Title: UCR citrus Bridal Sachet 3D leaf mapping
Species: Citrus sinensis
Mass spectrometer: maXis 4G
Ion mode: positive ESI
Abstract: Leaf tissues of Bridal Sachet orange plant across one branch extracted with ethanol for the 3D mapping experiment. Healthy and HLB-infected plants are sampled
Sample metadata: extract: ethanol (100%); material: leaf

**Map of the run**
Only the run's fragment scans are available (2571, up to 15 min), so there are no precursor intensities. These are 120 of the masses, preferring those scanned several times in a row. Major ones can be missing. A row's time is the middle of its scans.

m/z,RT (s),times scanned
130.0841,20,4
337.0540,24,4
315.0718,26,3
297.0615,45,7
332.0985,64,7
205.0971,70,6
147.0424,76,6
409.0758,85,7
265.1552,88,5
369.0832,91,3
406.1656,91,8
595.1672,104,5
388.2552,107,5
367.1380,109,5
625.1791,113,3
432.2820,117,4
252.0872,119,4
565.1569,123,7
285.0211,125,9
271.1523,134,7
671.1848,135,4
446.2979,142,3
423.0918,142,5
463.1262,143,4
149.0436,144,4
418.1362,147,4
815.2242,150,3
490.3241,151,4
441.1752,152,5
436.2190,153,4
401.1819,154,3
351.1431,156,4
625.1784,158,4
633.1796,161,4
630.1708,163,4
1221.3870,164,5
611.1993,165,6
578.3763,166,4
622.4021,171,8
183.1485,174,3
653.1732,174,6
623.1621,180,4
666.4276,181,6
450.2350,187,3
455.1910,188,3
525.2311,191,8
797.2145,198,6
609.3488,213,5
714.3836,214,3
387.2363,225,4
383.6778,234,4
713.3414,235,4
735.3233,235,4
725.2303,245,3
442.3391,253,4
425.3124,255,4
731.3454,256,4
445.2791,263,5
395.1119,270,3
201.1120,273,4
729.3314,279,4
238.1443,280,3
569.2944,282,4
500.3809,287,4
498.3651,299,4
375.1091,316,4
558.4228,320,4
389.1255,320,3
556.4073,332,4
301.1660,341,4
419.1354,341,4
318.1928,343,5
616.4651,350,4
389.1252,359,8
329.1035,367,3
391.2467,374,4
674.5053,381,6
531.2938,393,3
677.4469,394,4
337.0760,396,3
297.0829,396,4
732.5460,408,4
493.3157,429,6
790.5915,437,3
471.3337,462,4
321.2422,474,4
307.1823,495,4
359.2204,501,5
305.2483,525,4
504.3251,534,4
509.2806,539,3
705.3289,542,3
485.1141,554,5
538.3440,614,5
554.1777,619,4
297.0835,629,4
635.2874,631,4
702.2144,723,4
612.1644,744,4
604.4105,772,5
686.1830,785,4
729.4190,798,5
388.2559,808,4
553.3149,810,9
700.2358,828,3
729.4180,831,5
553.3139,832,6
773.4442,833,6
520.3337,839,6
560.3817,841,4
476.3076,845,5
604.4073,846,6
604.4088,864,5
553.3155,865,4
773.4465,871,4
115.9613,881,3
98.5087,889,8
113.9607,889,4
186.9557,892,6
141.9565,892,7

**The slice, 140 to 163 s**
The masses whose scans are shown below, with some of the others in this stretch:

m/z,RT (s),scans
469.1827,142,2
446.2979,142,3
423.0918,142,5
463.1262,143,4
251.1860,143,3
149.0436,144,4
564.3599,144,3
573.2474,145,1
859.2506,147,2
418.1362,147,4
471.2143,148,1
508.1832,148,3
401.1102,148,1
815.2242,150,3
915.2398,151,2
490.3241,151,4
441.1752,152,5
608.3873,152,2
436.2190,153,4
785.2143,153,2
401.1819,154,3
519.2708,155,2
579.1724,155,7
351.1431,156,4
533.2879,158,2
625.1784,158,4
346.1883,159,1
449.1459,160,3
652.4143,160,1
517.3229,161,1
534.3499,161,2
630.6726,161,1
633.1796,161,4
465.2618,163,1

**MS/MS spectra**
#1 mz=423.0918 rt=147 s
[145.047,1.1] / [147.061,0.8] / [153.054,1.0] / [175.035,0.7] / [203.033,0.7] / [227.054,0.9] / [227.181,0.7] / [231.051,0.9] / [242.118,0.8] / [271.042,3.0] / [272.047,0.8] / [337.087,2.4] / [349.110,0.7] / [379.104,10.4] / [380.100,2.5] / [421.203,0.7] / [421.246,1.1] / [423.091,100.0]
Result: Tentative composition C17H20NaO11+. A better scan would help confirm this.

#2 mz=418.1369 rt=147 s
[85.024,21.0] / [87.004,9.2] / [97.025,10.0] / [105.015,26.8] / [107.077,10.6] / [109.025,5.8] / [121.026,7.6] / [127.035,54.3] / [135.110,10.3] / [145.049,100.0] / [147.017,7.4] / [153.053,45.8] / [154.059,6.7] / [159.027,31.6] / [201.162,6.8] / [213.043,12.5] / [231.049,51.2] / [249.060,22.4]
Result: Tentative composition C17H24NO11+. A better scan would help confirm this. Estimated probability 0.82.
Peak formulas, by exact mass: 249.060 = C9H13O8+ | 231.049 = C9H11O7+ | 153.053 = C8H9O3+ | 145.049 = C6H9O4+

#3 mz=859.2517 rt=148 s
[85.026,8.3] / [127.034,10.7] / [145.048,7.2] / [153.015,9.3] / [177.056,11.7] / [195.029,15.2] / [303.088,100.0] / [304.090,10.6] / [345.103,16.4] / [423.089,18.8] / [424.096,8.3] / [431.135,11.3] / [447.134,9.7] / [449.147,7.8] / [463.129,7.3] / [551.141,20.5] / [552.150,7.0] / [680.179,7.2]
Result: C37H47O23+; most likely C37H46O23 as [M+H]+. No structure assigned. Estimated probability 0.87. Class: Flavonoids.
Peak formulas, by exact mass: 449.147 = C15H29O15+ | 345.103 = C11H21O12+ | 303.088 = C16H15O6+ | 195.029 = C9H7O5+ | 177.056 = C10H9O3+ | 145.048 = C6H9O4+

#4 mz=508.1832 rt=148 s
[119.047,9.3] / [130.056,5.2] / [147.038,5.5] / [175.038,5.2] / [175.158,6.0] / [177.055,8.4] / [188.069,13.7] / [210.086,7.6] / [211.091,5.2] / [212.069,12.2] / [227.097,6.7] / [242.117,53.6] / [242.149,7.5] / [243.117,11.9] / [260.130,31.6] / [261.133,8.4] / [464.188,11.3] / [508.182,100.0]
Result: C24H30NO11+; most likely C24H29NO11 as [M+H]+. No structure assigned. A better scan would help confirm this. Estimated probability 0.86.
Peak formulas, by exact mass: 508.182 = C24H30NO11+ precursor | 464.188 = C23H30NO9+ (CO2 lost) | 260.130 = C15H18NO3+ | 243.117 = C19H15+ | 242.117 = C15H16NO2+ | 212.069 = C13H10NO2+ | 188.069 = C11H10NO2+ | 177.055 = C10H9O3+ | 175.038 = C10H7O3+ | 119.047 = C8H7O+

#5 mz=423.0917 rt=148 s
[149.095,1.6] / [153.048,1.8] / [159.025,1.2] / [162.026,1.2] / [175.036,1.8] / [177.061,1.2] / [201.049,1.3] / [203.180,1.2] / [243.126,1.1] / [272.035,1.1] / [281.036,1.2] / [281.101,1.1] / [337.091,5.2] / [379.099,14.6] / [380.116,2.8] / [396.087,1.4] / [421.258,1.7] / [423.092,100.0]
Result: Tentative composition C17H20NaO11+. A better scan would help confirm this. Estimated probability 0.78.
Peak formulas, by exact mass: 423.092 = C17H20NaO11+ precursor | 379.099 = C16H20NaO9+ (CO2 lost) | 175.036 = C8H8NaO3+ | 159.025 = C4H8NaO5+ | 149.095 = C10H13O+

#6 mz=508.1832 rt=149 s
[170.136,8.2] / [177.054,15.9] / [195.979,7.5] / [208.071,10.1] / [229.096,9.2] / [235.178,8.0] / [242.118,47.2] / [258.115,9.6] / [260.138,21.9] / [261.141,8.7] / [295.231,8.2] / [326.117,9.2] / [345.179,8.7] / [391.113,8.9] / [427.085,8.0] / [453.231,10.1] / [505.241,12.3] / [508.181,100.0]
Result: C24H30NO11+; most likely C24H29NO11 as [M+H]+. No structure assigned. A better scan would help confirm this. Estimated probability 0.85.
Peak formulas, by exact mass: 508.181 = C24H30NO11+ precursor | 391.113 = C23H19O6+ | 326.117 = C22H16NO2+ | 242.118 = C15H16NO2+ | 177.054 = C10H9O3+

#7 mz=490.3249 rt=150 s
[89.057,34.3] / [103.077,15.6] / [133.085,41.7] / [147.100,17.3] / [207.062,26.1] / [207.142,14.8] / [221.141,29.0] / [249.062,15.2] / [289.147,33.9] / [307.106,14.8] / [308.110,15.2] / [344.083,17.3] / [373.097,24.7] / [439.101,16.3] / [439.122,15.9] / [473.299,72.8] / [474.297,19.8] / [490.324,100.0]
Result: Ion formula C21H48NO11+; adduct and structure open. A better scan would help confirm this.

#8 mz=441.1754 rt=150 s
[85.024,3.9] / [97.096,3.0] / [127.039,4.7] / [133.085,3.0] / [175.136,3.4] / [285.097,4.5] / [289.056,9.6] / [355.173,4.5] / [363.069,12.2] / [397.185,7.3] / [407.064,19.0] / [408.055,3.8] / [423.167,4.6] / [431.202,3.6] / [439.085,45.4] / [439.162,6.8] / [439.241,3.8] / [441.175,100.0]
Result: Tentative composition C19H30NaO10+. A better scan would help confirm this.

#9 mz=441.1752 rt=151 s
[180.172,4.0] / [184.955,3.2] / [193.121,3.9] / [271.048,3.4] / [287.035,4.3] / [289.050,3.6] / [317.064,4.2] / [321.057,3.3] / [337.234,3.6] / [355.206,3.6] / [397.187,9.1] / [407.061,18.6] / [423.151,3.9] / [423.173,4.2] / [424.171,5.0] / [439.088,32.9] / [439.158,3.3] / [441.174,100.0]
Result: Tentative composition C19H30NaO10+. A better scan would help confirm this.

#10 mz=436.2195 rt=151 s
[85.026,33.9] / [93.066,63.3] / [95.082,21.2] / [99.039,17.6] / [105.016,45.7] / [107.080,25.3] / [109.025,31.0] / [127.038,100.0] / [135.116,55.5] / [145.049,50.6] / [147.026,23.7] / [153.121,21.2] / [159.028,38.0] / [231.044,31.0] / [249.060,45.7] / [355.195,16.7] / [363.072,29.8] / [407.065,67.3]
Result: Ion formula C19H34NO10+; adduct and structure open. A better scan would help confirm this. Some main peaks are unassigned, so the spectrum may be mixed.

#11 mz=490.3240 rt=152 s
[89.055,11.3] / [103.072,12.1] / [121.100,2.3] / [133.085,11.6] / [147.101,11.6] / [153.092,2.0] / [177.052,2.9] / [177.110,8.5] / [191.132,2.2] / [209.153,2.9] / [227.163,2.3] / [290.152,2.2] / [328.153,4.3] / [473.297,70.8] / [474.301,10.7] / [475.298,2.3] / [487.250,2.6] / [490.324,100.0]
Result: Tentatively COCCOCCOCCOCCOCCOCCOCCOCCOCCOCCO (C21H44O11, [M+NH4]+). Estimated probability 0.63. Class: Organooxygen compounds.
Peak formulas, by exact mass: 490.324 = C21H48NO11+ precursor | 473.297 = C21H45O11+ (NH3 lost) | 209.153 = C13H21O2+ | 177.110 = C8H17O4+ | 147.101 = C7H15O3+ | 133.085 = C6H13O3+
Candidates for C21H44O11 [M+NH4]+, with the chance of each: COCCOCCOCCOCCOCCOCCOCCOCCOCCOCCO (63%) | none of these (37%)

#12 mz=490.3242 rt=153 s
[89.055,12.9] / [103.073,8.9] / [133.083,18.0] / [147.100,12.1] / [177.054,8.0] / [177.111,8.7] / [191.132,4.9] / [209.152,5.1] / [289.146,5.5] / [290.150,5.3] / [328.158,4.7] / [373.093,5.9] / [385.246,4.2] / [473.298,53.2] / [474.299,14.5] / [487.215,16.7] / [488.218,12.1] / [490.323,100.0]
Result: Tentative composition C21H48NO11+. A better scan would help confirm this.

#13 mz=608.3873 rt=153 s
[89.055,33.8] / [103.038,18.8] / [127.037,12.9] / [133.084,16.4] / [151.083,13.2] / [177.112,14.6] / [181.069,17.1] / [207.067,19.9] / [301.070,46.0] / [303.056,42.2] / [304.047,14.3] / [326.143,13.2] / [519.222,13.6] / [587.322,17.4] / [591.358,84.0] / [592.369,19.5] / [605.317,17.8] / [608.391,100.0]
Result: Losses from the precursor: NH3 to 591.358. Small ions: 103.038 C4H7O3+. Tentative formulas, best first: C32H54N3O8+, score 0.15; C30H59NO9P+, score 0.09.

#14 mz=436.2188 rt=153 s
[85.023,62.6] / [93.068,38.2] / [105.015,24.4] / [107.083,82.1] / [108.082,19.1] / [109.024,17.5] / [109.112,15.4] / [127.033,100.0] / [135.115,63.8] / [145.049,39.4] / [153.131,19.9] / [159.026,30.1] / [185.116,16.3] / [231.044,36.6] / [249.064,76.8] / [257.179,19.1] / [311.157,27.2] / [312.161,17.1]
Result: Tentative composition C19H34NO10+. Some main peaks are unassigned, so the spectrum may be mixed.

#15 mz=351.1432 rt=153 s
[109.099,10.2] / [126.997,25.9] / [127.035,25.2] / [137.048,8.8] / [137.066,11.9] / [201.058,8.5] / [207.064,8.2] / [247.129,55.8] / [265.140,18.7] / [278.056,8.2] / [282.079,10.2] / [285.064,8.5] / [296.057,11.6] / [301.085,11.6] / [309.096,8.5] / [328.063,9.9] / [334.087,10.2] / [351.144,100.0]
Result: Losses from the precursor: C3H6 to 309.096, C3H2O3 to 265.140.

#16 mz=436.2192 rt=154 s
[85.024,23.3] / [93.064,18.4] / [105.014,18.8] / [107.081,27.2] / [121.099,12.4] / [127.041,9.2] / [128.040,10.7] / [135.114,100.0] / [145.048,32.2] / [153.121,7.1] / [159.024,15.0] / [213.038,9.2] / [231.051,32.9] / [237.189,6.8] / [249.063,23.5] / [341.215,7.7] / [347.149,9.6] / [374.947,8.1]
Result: Ion formula C19H34NO10+; adduct and structure open. A better scan would help confirm this. Some main peaks are unassigned, so the spectrum may be mixed.

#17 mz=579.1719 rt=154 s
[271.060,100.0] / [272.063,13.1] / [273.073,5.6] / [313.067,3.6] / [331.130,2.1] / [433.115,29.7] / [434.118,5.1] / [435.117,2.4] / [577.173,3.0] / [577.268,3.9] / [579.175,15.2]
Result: [M+H]+ of C27H30O14; a weak lead is Isorhoifolin, CC1OC(OCC2OC(Oc3cc(O)c4c(=O)cc(-c5ccc(O)cc5)oc4c3)C(O)C(O)C2O)C(O)C(O)C1O or something close to it. Estimated probability 0.67.
Peak formulas, by exact mass: 579.175 = C27H31O14+ precursor | 433.115 = C21H21O10+ | 273.073 = C15H13O5+ | 271.060 = C15H11O5+

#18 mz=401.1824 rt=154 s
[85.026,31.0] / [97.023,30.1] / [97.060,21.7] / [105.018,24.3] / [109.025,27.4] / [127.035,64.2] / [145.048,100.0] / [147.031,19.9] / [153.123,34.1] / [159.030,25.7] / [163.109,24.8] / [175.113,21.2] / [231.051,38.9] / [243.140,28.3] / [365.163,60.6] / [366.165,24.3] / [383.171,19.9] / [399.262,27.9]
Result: Ion formula C19H29O9+; adduct and structure open. A better scan would help confirm this. Some main peaks are unassigned, so the spectrum may be mixed.

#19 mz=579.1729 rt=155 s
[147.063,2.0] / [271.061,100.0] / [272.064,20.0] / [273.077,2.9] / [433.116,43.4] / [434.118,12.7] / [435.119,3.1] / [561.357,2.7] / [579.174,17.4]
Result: [M+H]+ of C27H30O14; a weak lead is Isorhoifolin, CC1OC(OCC2OC(Oc3cc(O)c4c(=O)cc(-c5ccc(O)cc5)oc4c3)C(O)C(O)C2O)C(O)C(O)C1O or something close to it. Estimated probability 0.68.
Peak formulas, by exact mass: 579.174 = C27H31O14+ precursor | 433.116 = C21H21O10+ | 271.061 = C15H11O5+

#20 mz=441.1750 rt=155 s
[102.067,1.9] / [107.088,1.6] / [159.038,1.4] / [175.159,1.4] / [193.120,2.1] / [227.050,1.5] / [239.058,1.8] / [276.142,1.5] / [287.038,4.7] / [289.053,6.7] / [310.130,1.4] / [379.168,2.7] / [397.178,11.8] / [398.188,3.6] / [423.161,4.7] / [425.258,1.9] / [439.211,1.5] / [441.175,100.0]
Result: Tentative composition C19H30NaO10+. A better scan would help confirm this. Estimated probability 0.81.
Peak formulas, by exact mass: 441.175 = C19H30NaO10+ precursor | 423.161 = C19H28NaO9+ (H2O lost) | 397.178 = C18H30NaO8+ (CO2 lost) | 379.168 = C18H28NaO7+ (CH2O3 lost)

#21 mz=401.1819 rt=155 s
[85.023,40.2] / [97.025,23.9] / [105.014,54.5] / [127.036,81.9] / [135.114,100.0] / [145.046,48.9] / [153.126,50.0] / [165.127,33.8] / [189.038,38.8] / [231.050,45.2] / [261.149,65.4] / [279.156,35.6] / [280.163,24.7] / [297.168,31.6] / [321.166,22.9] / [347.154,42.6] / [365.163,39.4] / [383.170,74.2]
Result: Ion formula C19H29O9+; adduct and structure open. A better scan would help confirm this. Some main peaks are unassigned, so the spectrum may be mixed.

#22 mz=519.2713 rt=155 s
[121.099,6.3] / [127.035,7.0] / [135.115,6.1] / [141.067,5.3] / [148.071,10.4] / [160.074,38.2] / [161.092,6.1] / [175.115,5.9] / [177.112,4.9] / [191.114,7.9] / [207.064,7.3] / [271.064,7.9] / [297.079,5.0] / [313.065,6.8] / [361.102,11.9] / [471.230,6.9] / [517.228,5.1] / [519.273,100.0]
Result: C27H39N2O8+; most likely C27H38N2O8 as [M+H]+. No structure assigned. A better scan would help confirm this. Estimated probability 0.72.
Peak formulas, by exact mass: 519.273 = C27H39N2O8+ precursor | 361.102 = C17H17N2O7+ | 313.065 = C12H13N2O8+ | 207.064 = C11H11O4+ | 161.092 = C6H13N2O3+ | 160.074 = C10H10NO+ | 135.115 = C10H15+ | 121.099 = C9H13+

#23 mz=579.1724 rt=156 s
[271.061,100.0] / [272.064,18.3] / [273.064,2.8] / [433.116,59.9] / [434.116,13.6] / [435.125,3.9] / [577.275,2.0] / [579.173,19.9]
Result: [M+H]+ of C27H30O14; a weak lead is Isorhoifolin, CC1OC(OCC2OC(Oc3cc(O)c4c(=O)cc(-c5ccc(O)cc5)oc4c3)C(O)C(O)C2O)C(O)C(O)C1O or something close to it. Estimated probability 0.68.
Peak formulas, by exact mass: 579.173 = C27H31O14+ precursor | 271.061 = C15H11O5+

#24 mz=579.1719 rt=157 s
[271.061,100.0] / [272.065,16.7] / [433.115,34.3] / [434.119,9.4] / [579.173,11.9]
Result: [M+H]+ of C27H30O14; a weak lead is Isorhoifolin, CC1OC(OCC2OC(Oc3cc(O)c4c(=O)cc(-c5ccc(O)cc5)oc4c3)C(O)C(O)C2O)C(O)C(O)C1O or something close to it. Estimated probability 0.68.
Peak formulas, by exact mass: 579.173 = C27H31O14+ precursor | 433.115 = C21H21O10+ | 271.061 = C15H11O5+

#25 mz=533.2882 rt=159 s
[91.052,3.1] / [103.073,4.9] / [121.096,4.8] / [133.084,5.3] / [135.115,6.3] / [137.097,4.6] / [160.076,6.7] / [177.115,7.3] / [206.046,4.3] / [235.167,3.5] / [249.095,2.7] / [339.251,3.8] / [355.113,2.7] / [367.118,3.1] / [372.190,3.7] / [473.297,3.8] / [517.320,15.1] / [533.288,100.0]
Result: Small ions: 137.097 C9H13O+, 121.096 C4H13N2O2+.

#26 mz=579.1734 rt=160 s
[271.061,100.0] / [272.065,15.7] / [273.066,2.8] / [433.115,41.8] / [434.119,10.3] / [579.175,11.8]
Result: [M+H]+ of C27H30O14; a weak lead is Isorhoifolin, CC1OC(OCC2OC(Oc3cc(O)c4c(=O)cc(-c5ccc(O)cc5)oc4c3)C(O)C(O)C2O)C(O)C(O)C1O or something close to it. Estimated probability 0.68.
Peak formulas, by exact mass: 579.175 = C27H31O14+ precursor | 433.115 = C21H21O10+ | 271.061 = C15H11O5+

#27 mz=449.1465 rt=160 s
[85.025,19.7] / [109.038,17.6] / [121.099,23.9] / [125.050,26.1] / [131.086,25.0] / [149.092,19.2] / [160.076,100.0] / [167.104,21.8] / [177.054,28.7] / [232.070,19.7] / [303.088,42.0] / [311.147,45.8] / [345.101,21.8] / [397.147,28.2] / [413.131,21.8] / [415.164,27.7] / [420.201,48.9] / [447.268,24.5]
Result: Tentative composition C22H25O10+. A better scan would help confirm this. Some main peaks are unassigned, so the spectrum may be mixed.

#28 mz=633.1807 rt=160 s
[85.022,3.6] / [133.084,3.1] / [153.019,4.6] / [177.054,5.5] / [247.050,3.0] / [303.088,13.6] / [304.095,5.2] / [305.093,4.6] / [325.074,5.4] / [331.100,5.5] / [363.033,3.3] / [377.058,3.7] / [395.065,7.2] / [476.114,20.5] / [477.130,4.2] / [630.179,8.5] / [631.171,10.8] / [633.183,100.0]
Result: Tentative composition C28H34NaO15+. Estimated probability 0.68.
Peak formulas, by exact mass: 633.183 = C28H34NaO15+ precursor | 377.058 = C10H17O15+ | 303.088 = C9H19O11+ | 177.054 = C10H9O3+

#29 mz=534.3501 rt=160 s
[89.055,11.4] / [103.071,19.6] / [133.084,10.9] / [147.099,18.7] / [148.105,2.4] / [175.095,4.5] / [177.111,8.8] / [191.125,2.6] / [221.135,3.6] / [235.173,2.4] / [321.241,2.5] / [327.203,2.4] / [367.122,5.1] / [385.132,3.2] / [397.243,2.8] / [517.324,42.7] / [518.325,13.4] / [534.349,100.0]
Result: Tentative composition C23H52NO12+. A better scan would help confirm this.

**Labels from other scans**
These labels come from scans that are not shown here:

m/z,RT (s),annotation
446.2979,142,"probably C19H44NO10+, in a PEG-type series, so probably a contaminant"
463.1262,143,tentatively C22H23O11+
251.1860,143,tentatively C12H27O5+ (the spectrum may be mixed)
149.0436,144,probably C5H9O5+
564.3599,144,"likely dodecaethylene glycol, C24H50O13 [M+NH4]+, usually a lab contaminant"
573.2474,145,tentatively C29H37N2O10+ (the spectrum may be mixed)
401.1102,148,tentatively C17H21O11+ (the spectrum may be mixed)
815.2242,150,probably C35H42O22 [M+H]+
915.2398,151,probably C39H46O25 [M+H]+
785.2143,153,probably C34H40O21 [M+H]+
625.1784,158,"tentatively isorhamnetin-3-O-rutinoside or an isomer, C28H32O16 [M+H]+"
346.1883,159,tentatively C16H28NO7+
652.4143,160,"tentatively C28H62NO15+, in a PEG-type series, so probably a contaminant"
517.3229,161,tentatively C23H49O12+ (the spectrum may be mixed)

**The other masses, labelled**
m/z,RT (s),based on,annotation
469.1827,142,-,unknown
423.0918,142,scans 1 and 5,tentatively C17H20NaO11+
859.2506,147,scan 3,probably C37H46O23 [M+H]+
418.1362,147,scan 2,tentatively C17H24NO11+
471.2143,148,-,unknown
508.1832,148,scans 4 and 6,probably C24H29NO11 [M+H]+
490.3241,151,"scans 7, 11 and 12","tentatively COCCOCCOCCOCCOCCOCCOCCOCCOCCOCCO, C21H44O11 [M+NH4]+, usually a lab contaminant"
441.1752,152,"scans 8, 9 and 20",tentatively C19H30NaO10+
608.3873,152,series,"likely an ethoxylated polymer, one of a series with steps of C2H4O"
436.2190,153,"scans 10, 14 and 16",probably C19H34NO10+ (the spectrum may be mixed)
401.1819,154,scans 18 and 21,probably C19H29O9+ (the spectrum may be mixed)
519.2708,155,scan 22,probably C27H38N2O8 [M+H]+
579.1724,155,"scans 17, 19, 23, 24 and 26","tentatively Isorhoifolin or an isomer, C27H30O14 [M+H]+"
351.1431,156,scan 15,unknown
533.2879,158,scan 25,unknown
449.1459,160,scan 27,tentatively C22H25O10+ (the spectrum may be mixed)
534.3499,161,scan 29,"tentatively C23H52NO12+, in a PEG-type series, so probably a contaminant"
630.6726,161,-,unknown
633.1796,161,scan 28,tentatively C28H34NaO15+
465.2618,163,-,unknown